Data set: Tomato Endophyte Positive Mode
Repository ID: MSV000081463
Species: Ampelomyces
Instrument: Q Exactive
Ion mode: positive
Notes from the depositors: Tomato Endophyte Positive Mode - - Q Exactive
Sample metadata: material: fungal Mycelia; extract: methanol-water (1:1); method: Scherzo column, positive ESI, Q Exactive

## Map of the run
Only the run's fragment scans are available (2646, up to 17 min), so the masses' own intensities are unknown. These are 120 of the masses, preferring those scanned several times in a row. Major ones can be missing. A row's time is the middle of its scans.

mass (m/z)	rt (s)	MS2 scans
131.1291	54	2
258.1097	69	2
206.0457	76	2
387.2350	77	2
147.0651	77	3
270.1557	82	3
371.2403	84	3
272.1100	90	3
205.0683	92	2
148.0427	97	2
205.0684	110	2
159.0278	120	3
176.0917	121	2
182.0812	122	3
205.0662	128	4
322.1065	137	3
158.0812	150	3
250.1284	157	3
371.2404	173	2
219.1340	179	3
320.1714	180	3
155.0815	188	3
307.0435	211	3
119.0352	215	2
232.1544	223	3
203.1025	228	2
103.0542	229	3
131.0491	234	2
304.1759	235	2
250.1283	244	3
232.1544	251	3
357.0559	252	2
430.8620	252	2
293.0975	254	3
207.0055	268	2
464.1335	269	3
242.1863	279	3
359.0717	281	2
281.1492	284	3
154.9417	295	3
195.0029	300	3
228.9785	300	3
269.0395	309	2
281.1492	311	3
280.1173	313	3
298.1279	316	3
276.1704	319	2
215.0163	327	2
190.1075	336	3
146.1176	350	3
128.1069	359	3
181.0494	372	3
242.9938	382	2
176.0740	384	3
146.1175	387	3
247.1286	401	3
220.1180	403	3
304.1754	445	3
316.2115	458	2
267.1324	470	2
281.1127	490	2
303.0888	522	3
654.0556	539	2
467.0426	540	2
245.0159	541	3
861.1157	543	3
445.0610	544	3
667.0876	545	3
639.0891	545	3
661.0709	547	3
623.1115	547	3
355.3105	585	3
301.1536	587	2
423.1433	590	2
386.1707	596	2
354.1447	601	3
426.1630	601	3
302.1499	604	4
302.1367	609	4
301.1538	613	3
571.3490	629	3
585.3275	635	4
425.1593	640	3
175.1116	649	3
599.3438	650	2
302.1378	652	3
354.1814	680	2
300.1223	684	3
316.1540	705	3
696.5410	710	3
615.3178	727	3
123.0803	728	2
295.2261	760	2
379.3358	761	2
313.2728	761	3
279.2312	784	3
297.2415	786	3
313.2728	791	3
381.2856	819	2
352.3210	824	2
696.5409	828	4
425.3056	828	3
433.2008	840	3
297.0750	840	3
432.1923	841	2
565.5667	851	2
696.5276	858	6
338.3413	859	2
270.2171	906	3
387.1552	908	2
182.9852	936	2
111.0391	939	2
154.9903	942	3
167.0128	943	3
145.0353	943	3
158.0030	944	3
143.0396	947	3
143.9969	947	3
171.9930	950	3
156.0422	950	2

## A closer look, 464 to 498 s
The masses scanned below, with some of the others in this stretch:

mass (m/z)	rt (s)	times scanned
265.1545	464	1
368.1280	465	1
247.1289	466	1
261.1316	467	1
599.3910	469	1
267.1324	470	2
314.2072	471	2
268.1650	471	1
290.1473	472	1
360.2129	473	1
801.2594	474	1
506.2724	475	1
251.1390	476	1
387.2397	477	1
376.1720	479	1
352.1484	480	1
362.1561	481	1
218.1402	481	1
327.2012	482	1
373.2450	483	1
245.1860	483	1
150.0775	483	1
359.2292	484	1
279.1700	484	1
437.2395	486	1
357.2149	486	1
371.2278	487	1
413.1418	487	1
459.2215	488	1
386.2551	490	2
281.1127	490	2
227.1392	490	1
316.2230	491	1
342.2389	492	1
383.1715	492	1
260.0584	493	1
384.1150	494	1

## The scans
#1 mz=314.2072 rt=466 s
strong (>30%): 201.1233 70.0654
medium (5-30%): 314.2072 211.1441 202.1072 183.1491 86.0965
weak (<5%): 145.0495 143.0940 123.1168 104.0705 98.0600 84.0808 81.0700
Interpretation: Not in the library, but it fragments like diprotin A (CCC(C)C(N)C(=O)N1CCCC1C(=O)NC(C(=O)O)C(C)CC) offset by -28.0313 = -C2H4. Likely C15H27N3O4, observed as [M+H]+.
Fragment ions: 70.0654 = C4H8N+; 86.0965 = C5H12N+; 98.0600 = C5H8NO+; 104.0705 = C4H10NO2+; 183.1491 = C10H19N2O+ (loss of C5H9NO3); 201.1233 = C9H17N2O3+ (loss of C6H11NO); 211.1441 = C11H19N2O2+ (loss of C4H9NO2); 314.2072 = C15H28N3O4+ (precursor)

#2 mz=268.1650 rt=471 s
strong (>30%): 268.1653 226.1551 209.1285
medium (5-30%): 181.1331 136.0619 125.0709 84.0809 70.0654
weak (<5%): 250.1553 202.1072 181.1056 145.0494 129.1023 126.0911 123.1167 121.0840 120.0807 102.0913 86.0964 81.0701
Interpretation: Ion C13H22N3O3+, likely [M+H]+ of C13H21N3O3; structure open.
Chance of each structure for C13H21N3O3 [M+H]+: 21% CC(=O)NCCCCC1NC(=O)C2CCCN2C1=O (in silico); 79% other
Fragment ions: 70.0654 = C4H8N+ (loss of C9H14N2O3); 84.0809 = C5H10N+ (loss of C8H12N2O3); 120.0807 = C8H10N+ (loss of C5H12N2O3); 123.1167 = C9H15+ (loss of C4H7N3O3); 125.0709 = C6H9N2O+ (loss of C7H13NO2); 126.0911 = C7H12NO+ (loss of C6H10N2O2); 181.1331 = C10H17N2O+ (loss of C3H5NO2); 209.1285 = C11H17N2O2+ (loss of C2H5NO); 226.1551 = C11H20N3O2+ (loss of C2H2O); 268.1653 = C13H22N3O3+ (precursor)

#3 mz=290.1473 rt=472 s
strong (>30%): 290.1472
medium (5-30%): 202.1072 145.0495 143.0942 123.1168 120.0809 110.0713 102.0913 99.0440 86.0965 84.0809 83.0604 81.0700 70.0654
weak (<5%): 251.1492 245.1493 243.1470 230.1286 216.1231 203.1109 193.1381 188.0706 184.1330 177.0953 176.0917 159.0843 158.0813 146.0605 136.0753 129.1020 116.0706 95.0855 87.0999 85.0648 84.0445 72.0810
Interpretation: Comes out with scan 2, and the two masses fit one molecule, C13H21N3O3, as [M+H]+ there and [M+Na]+ here. Going by this scan only: Low-mass fragments fit 158.0813 C7H12NO3+, 129.1020 C6H13N2O+, 123.1168 C9H15+, 120.0809 C8H10N+, 116.0706 C5H10NO2+, 110.0713 C5H8N3+, 102.0913 C5H12NO+, 99.0440 C5H7O2+, 95.0855 C7H11+, 86.0965 C5H12N+, 85.0648 C5H9O+, 84.0809 C5H10N+, 84.0445 C4H6NO+, 83.0604 C4H7N2+, 81.0700 C6H9+, 72.0810 C4H10N+, 70.0654 C4H8N+. No confident formula. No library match.

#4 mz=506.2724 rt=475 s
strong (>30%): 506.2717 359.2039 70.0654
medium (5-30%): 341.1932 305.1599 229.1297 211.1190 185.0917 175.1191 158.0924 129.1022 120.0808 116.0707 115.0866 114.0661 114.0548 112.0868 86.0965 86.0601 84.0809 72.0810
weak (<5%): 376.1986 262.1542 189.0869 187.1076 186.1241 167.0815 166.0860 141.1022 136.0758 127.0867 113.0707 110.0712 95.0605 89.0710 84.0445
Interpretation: Ion C23H36N7O6+, likely [M+H]+ of C23H35N7O6; structure open.
Chance of each structure for C23H35N7O6 [M+H]+: 22% CC(=O)NC(C)C(=O)NC(C)C(=O)NC(CCCNC(=N)N)C(=O)NC(Cc1ccccc1)C(=O)O (in silico); 78% other
Fragment ions: 70.0654 = C4H8N+; 72.0810 = C4H10N+; 84.0445 = C4H6NO+; 84.0809 = C5H10N+; 86.0601 = C4H8NO+; 86.0965 = C5H12N+; 89.0710 = C3H9N2O+; 95.0605 = C5H7N2+; 110.0712 = C5H8N3+; 112.0868 = C5H10N3+; 113.0707 = C5H9N2O+; 114.0548 = C5H8NO2+; 114.0661 = C4H8N3O+; 115.0866 = C5H11N2O+; 116.0707 = C5H10NO2+; 120.0808 = C8H10N+; 127.0867 = C6H11N2O+; 129.1022 = C6H13N2O+; 136.0758 = C8H10NO+; 141.1022 = C7H13N2O+; 158.0924 = C6H12N3O2+; 166.0860 = C9H12NO2+; 167.0815 = C8H11N2O2+; 175.1191 = C6H15N4O2+; 185.0917 = C8H13N2O3+; 186.1241 = C8H16N3O2+; 189.0869 = C7H13N2O4+; 211.1190 = C9H15N4O2+; 229.1297 = C9H17N4O3+; 262.1542 = C14H20N3O2+; 305.1599 = C15H21N4O3+; 341.1932 = C14H25N6O4+ (loss of C9H11NO2); 359.2039 = C14H27N6O5+ (loss of C9H9NO); 376.1986 = C18H26N5O4+ (loss of C5H10N2O2); 506.2717 = C23H36N7O6+ (precursor)

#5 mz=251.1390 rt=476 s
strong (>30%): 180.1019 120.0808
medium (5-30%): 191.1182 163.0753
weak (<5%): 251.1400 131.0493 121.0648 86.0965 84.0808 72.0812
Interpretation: Tentatively COC(=O)C(Cc1ccccc1)NC(=O)C(C)N or a related isomer (C13H18N2O3, [M+H]+).
Fragment ions: 86.0965 = C5H12N+ (loss of C8H7NO3); 120.0808 = C8H10N+ (loss of C5H9NO3); 121.0648 = C8H9O+ (loss of C5H10N2O2); 163.0753 = C10H11O2+ (loss of C3H8N2O); 180.1019 = C10H14NO2+ (loss of C3H5NO); 191.1182 = C11H15N2O+ (loss of C2H4O2); 251.1400 = C13H19N2O3+ (precursor)

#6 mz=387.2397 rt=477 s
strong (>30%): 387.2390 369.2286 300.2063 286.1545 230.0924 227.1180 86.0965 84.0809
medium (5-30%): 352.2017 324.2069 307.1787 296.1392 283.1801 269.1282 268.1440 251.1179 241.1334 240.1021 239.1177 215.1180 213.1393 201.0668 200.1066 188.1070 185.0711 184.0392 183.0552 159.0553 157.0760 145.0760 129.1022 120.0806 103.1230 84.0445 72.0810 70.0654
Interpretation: Neutral losses: H2O to 369.2286, H2O + NH3 to 352.2017. Candidate ion formulas, none certain: C21H31N4O3+ 0.61. If right, neutral C21H30N4O3, [M+H]+. Assuming C21H31N4O3+: fragments: 369.2286 C21H29N4O2+, 352.2017 C21H26N3O2+, 324.2069 C20H26N3O+, 300.2063 C18H26N3O+, 286.1545 C16H20N3O2+, 283.1801 C18H23N2O+, 269.1282 C16H17N2O2+, 268.1440 C16H18N3O+, 241.1334 C15H17N2O+, 240.1021 C15H14NO2+, 239.1177 C15H15N2O+, 230.0924 C12H12N3O2+, 227.1180 C14H15N2O+, 215.1180 C13H15N2O+, 213.1393 C14H17N2+, 201.0668 C11H9N2O2+, 200.1066 C13H14NO+, 188.1070 C12H14NO+, 185.0711 C11H9N2O+, 184.0392 C11H6NO2+, 183.0552 C11H7N2O+, 159.0553 C9H7N2O+, 157.0760 C10H9N2+, 145.0760 C9H9N2+, 129.1022 C6H13N2O+, 120.0806 C8H10N+, 103.1230 C5H15N2+, 86.0965 C5H12N+, 84.0809 C5H10N+, 84.0445 C4H6NO+, 72.0810 C4H10N+, 70.0654 C4H8N+. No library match.

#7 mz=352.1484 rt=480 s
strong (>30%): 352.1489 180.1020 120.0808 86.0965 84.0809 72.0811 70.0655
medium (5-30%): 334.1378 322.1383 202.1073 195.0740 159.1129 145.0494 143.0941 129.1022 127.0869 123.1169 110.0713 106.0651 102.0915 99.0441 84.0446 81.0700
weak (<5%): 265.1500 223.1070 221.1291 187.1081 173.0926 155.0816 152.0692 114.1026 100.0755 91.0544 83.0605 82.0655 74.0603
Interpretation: Neutral losses: H2O to 334.1378. Low-mass fragments fit 159.1129 C7H15N2O2+, 129.1022 C6H13N2O+, 127.0869 C6H11N2O+, 123.1169 C9H15+, 120.0808 C8H10N+, 110.0713 C5H8N3+, 106.0651 C7H8N+, 102.0915 C5H12NO+, 99.0441 C5H7O2+, 86.0965 C5H12N+, 84.0809 C5H10N+, 84.0446 C4H6NO+, 81.0700 C6H9+, 72.0811 C4H10N+, 70.0655 C4H8N+. No confident formula. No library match.

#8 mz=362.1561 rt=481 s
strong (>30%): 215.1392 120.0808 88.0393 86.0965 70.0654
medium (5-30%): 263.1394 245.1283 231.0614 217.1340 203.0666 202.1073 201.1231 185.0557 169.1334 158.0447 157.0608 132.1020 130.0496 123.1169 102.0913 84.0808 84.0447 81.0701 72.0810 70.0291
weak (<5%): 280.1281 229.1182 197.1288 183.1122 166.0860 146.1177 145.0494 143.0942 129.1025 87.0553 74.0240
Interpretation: Ion C14H24N3O8+, likely [M+H]+ of C14H23N3O8; structure open.
Chance of each structure for C14H23N3O8 [M+H]+: 31% Asp-Asp-Ile, CCC(C)C(NC(=O)C(CC(=O)O)NC(=O)C(N)CC(=O)O)C(=O)O; 12% Asp-Asp-Leu, CC(C)CC(NC(=O)C(CC(=O)O)NC(=O)C(N)CC(=O)O)C(=O)O; 57% other
Fragment ions: 70.0291 = C3H4NO+; 70.0654 = C4H8N+; 72.0810 = C4H10N+; 74.0240 = C2H4NO2+; 81.0701 = C6H9+; 84.0447 = C4H6NO+; 84.0808 = C5H10N+; 86.0965 = C5H12N+; 88.0393 = C3H6NO2+; 102.0913 = C5H12NO+; 120.0808 = C8H10N+; 123.1169 = C9H15+; 129.1025 = C6H13N2O+; 130.0496 = C5H8NO3+; 132.1020 = C6H14NO2+; 145.0494 = C6H9O4+; 157.0608 = C6H9N2O3+; 158.0447 = C6H8NO4+; 169.1334 = C9H17N2O+ (loss of C5H7NO7); 185.0557 = C7H9N2O4+ (loss of C7H15NO4); 197.1288 = C10H17N2O2+ (loss of C4H7NO6); 201.1231 = C9H17N2O3+ (loss of C5H7NO5); 202.1073 = C9H16NO4+ (loss of C5H8N2O4); 203.0666 = C7H11N2O5+ (loss of C7H13NO3); 215.1392 = C10H19N2O3+ (loss of C4H5NO5); 217.1340 = C13H17N2O+; 229.1182 = C10H17N2O4+ (loss of C4H7NO4); 231.0614 = C8H11N2O6+ (loss of C6H13NO2)

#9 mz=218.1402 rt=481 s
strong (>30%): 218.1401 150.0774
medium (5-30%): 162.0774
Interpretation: Ion C11H16N5+, likely [M+H]+ of C11H15N5; structure open.
Chance of each structure for C11H15N5 [M+H]+: 26% 7-methyl-N-(3-methylbut-2-enyl)purin-6-amine, CC(C)=CCNc1ncnc2ncn(C)c12; 23% 9-methyl-N-(3-methylbut-2-enyl)purin-6-amine, CC(C)=CCNc1ncnc2c1ncn2C; 51% other
Fragment ions: 150.0774 = C6H8N5+ (loss of C5H8); 162.0774 = C7H8N5+ (loss of C4H8); 218.1401 = C11H16N5+ (precursor)

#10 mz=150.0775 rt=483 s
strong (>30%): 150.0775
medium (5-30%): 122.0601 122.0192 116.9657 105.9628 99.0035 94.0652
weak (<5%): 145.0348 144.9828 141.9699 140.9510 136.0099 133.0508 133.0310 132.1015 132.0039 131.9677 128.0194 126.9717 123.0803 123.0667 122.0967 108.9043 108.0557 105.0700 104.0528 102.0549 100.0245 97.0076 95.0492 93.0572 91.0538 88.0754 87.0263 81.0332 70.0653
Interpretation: Ion C6H8N5+, likely [M+H]+ of C6H7N5; structure open.

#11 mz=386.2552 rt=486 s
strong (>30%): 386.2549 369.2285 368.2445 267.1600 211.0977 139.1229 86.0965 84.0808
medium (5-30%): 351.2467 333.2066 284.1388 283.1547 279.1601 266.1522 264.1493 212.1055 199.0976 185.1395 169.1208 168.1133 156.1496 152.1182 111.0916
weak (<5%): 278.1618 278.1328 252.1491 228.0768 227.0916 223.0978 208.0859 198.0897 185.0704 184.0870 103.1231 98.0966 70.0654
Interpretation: Tentative composition C21H32N5O2+.
Fragment ions: 84.0808 = C5H10N+; 86.0965 = C5H12N+; 103.1231 = C5H15N2+; 111.0916 = C6H11N2+; 139.1229 = C8H15N2+; 152.1182 = C8H14N3+; 156.1496 = C8H18N3+; 168.1133 = C8H14N3O+; 185.1395 = C8H17N4O+; 199.0976 = C11H11N4+ (loss of C10H21NO2); 211.0977 = C12H11N4+ (loss of C9H21NO2); 228.0768 = C12H10N3O2+ (loss of C9H22N2); 267.1600 = C16H19N4+ (loss of C5H13NO2); 283.1547 = C16H19N4O+ (loss of C5H13NO); 284.1388 = C16H18N3O2+ (loss of C5H14N2); 333.2066 = C21H25N4+ (loss of 2 H2O + NH3); 368.2445 = C21H30N5O+ (loss of H2O); 369.2285 = C21H29N4O2+ (loss of NH3); 386.2549 = C21H32N5O2+ (precursor)

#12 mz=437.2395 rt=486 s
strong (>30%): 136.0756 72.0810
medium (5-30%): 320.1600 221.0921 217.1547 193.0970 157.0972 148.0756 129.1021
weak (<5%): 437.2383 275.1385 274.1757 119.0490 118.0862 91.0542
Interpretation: Ion C21H33N4O6+, likely [M+H]+ of C21H32N4O6; structure open.
Chance of each structure for C21H32N4O6 [M+H]+: 12% CC(C)C(NC(=O)C(NC(=O)CNC(=O)C(N)Cc1ccc(O)cc1)C(C)C)C(=O)O (in silico); 88% other
Fragment ions: 72.0810 = C4H10N+; 118.0862 = C5H12NO2+; 129.1021 = C6H13N2O+; 136.0756 = C8H10NO+; 148.0756 = C9H10NO+; 157.0972 = C7H13N2O2+; 193.0970 = C10H13N2O2+; 217.1547 = C10H21N2O3+; 221.0921 = C11H13N2O3+; 275.1385 = C15H19N2O3+ (loss of C6H14N2O3); 320.1600 = C16H22N3O4+ (loss of C5H11NO2); 437.2383 = C21H33N4O6+ (precursor)

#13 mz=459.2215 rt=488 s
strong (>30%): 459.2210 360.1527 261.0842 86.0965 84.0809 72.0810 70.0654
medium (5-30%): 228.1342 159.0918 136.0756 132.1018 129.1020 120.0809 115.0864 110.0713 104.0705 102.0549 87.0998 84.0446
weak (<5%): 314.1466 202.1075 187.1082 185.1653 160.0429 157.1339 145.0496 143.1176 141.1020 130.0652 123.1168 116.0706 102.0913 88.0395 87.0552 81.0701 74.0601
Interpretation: Comes out with scan 12, and the two masses fit one molecule, C21H32N4O6, as [M+H]+ there and [M+Na]+ here. That would make the ion C21H32N4NaO6+.
Fragment ions: 70.0654 = C4H8N+; 72.0810 = C4H10N+; 84.0446 = C4H6NO+; 84.0809 = C5H10N+; 86.0965 = C5H12N+; 102.0549 = C4H8NO2+; 104.0705 = C4H10NO2+; 110.0713 = C5H8N3+; 115.0864 = C5H11N2O+; 120.0809 = C8H10N+; 123.1168 = C9H15+; 129.1020 = C6H13N2O+; 130.0652 = C9H8N+; 132.1018 = C6H14NO2+; 136.0756 = C8H10NO+; 141.1020 = C7H13N2O+; 145.0496 = C6H9O4+; 159.0918 = C10H11N2+; 185.1653 = C10H21N2O+; 228.1342 = C10H18N3O3+; 261.0842 = C11H14N2NaO4+ (loss of C10H18N2O2); 314.1466 = C15H21N3NaO3+ (loss of C6H11NO3); 360.1527 = C16H23N3NaO5+ (loss of C5H9NO); 459.2210 = C21H32N4NaO6+ (precursor)

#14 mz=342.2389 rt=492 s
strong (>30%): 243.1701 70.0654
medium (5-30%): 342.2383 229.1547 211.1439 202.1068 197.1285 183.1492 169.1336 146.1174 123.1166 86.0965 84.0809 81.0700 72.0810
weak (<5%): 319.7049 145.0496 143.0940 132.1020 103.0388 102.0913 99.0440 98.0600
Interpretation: Ion C17H32N3O4+, likely [M+H]+ of C17H31N3O4; structure open.
Fragment ions: 70.0654 = C4H8N+; 72.0810 = C4H10N+; 81.0700 = C6H9+; 84.0809 = C5H10N+; 86.0965 = C5H12N+; 123.1166 = C9H15+; 146.1174 = C7H16NO2+ (loss of C10H16N2O2); 169.1336 = C9H17N2O+ (loss of C8H15NO3); 183.1492 = C10H19N2O+ (loss of C7H13NO3); 197.1285 = C10H17N2O2+ (loss of C7H15NO2); 202.1068 = C9H16NO4+ (loss of C8H16N2); 211.1439 = C11H19N2O2+ (loss of C6H13NO2); 229.1547 = C11H21N2O3+ (loss of C6H11NO); 243.1701 = C12H23N2O3+ (loss of C5H9NO); 342.2383 = C17H32N3O4+ (precursor)

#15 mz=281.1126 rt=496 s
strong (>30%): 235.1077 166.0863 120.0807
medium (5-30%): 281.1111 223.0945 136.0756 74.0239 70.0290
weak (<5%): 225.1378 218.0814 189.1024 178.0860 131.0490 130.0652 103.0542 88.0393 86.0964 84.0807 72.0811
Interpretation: [M+H]+ of C13H16N2O5. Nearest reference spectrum Asp-Phe, NC(CC(=O)O)C(=O)NC(Cc1ccccc1)C(=O)O; the fit is partial, so an isomer is as likely.
Fragment ions: 70.0290 = C3H4NO+; 88.0393 = C3H6NO2+ (loss of C10H11NO3); 103.0542 = C8H7+ (loss of C5H10N2O5); 120.0807 = C8H10N+ (loss of C5H7NO5); 130.0652 = C9H8N+ (loss of C4H9NO5); 131.0490 = C9H7O+ (loss of C4H10N2O4); 166.0863 = C9H12NO2+ (loss of C4H5NO3); 235.1077 = C12H15N2O3+ (loss of CH2O2); 281.1111 = C13H17N2O5+ (precursor)

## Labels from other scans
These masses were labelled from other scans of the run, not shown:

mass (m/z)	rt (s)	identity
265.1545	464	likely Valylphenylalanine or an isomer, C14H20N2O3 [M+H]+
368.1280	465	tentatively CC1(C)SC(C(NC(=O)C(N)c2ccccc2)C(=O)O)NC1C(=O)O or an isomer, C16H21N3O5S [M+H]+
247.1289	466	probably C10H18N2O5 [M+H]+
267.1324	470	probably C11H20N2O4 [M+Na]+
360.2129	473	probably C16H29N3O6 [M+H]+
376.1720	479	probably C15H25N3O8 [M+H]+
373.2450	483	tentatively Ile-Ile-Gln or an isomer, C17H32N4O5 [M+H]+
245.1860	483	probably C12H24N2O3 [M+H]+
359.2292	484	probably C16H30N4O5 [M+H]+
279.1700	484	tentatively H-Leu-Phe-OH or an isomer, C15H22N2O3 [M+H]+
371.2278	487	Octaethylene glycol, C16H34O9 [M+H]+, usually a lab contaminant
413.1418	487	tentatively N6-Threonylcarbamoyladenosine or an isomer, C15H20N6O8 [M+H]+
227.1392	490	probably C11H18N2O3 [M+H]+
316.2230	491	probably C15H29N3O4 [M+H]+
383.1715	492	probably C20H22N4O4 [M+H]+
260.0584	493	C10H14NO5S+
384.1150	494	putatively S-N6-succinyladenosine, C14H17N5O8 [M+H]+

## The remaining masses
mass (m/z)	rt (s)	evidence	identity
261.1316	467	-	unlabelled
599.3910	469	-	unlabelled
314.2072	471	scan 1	probably C15H27N3O4 [M+H]+
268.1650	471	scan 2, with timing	probably [M+NH4]+ of the molecule that gives 251.1390 (tentatively COC(=O)C(Cc1ccccc1)NC(=O)C(C)N or an isomer)
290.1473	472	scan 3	unlabelled
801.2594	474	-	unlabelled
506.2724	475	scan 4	probably C23H35N7O6 [M+H]+
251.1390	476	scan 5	tentatively COC(=O)C(Cc1ccccc1)NC(=O)C(C)N or an isomer, C13H18N2O3 [M+H]+
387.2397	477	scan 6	unlabelled
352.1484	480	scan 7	unlabelled
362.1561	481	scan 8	probably C14H23N3O8 [M+H]+
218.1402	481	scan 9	probably C11H15N5 [M+H]+
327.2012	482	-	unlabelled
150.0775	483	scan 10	probably C6H7N5 [M+H]+
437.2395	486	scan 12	probably C21H32N4O6 [M+H]+
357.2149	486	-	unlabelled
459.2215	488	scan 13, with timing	probably [M+Na]+ of the molecule that gives 437.2395 (C21H32N4O6)
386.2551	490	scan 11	tentatively C21H32N5O2+
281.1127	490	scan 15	tentatively Asp-Phe or an isomer, C13H16N2O5 [M+H]+
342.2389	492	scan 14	probably C17H31N3O4 [M+H]+

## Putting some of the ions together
- At 476 s, 2 masses probably come from one molecule, tentatively COC(=O)C(Cc1ccccc1)NC(=O)C(C)N or an isomer (C13H18N2O3): 251.1390 [M+H]+ and 268.1650 [M+NH4]+.
- At 486 s, 2 masses probably come from one molecule, C21H32N4O6: 437.2395 [M+H]+ and 459.2215 [M+Na]+.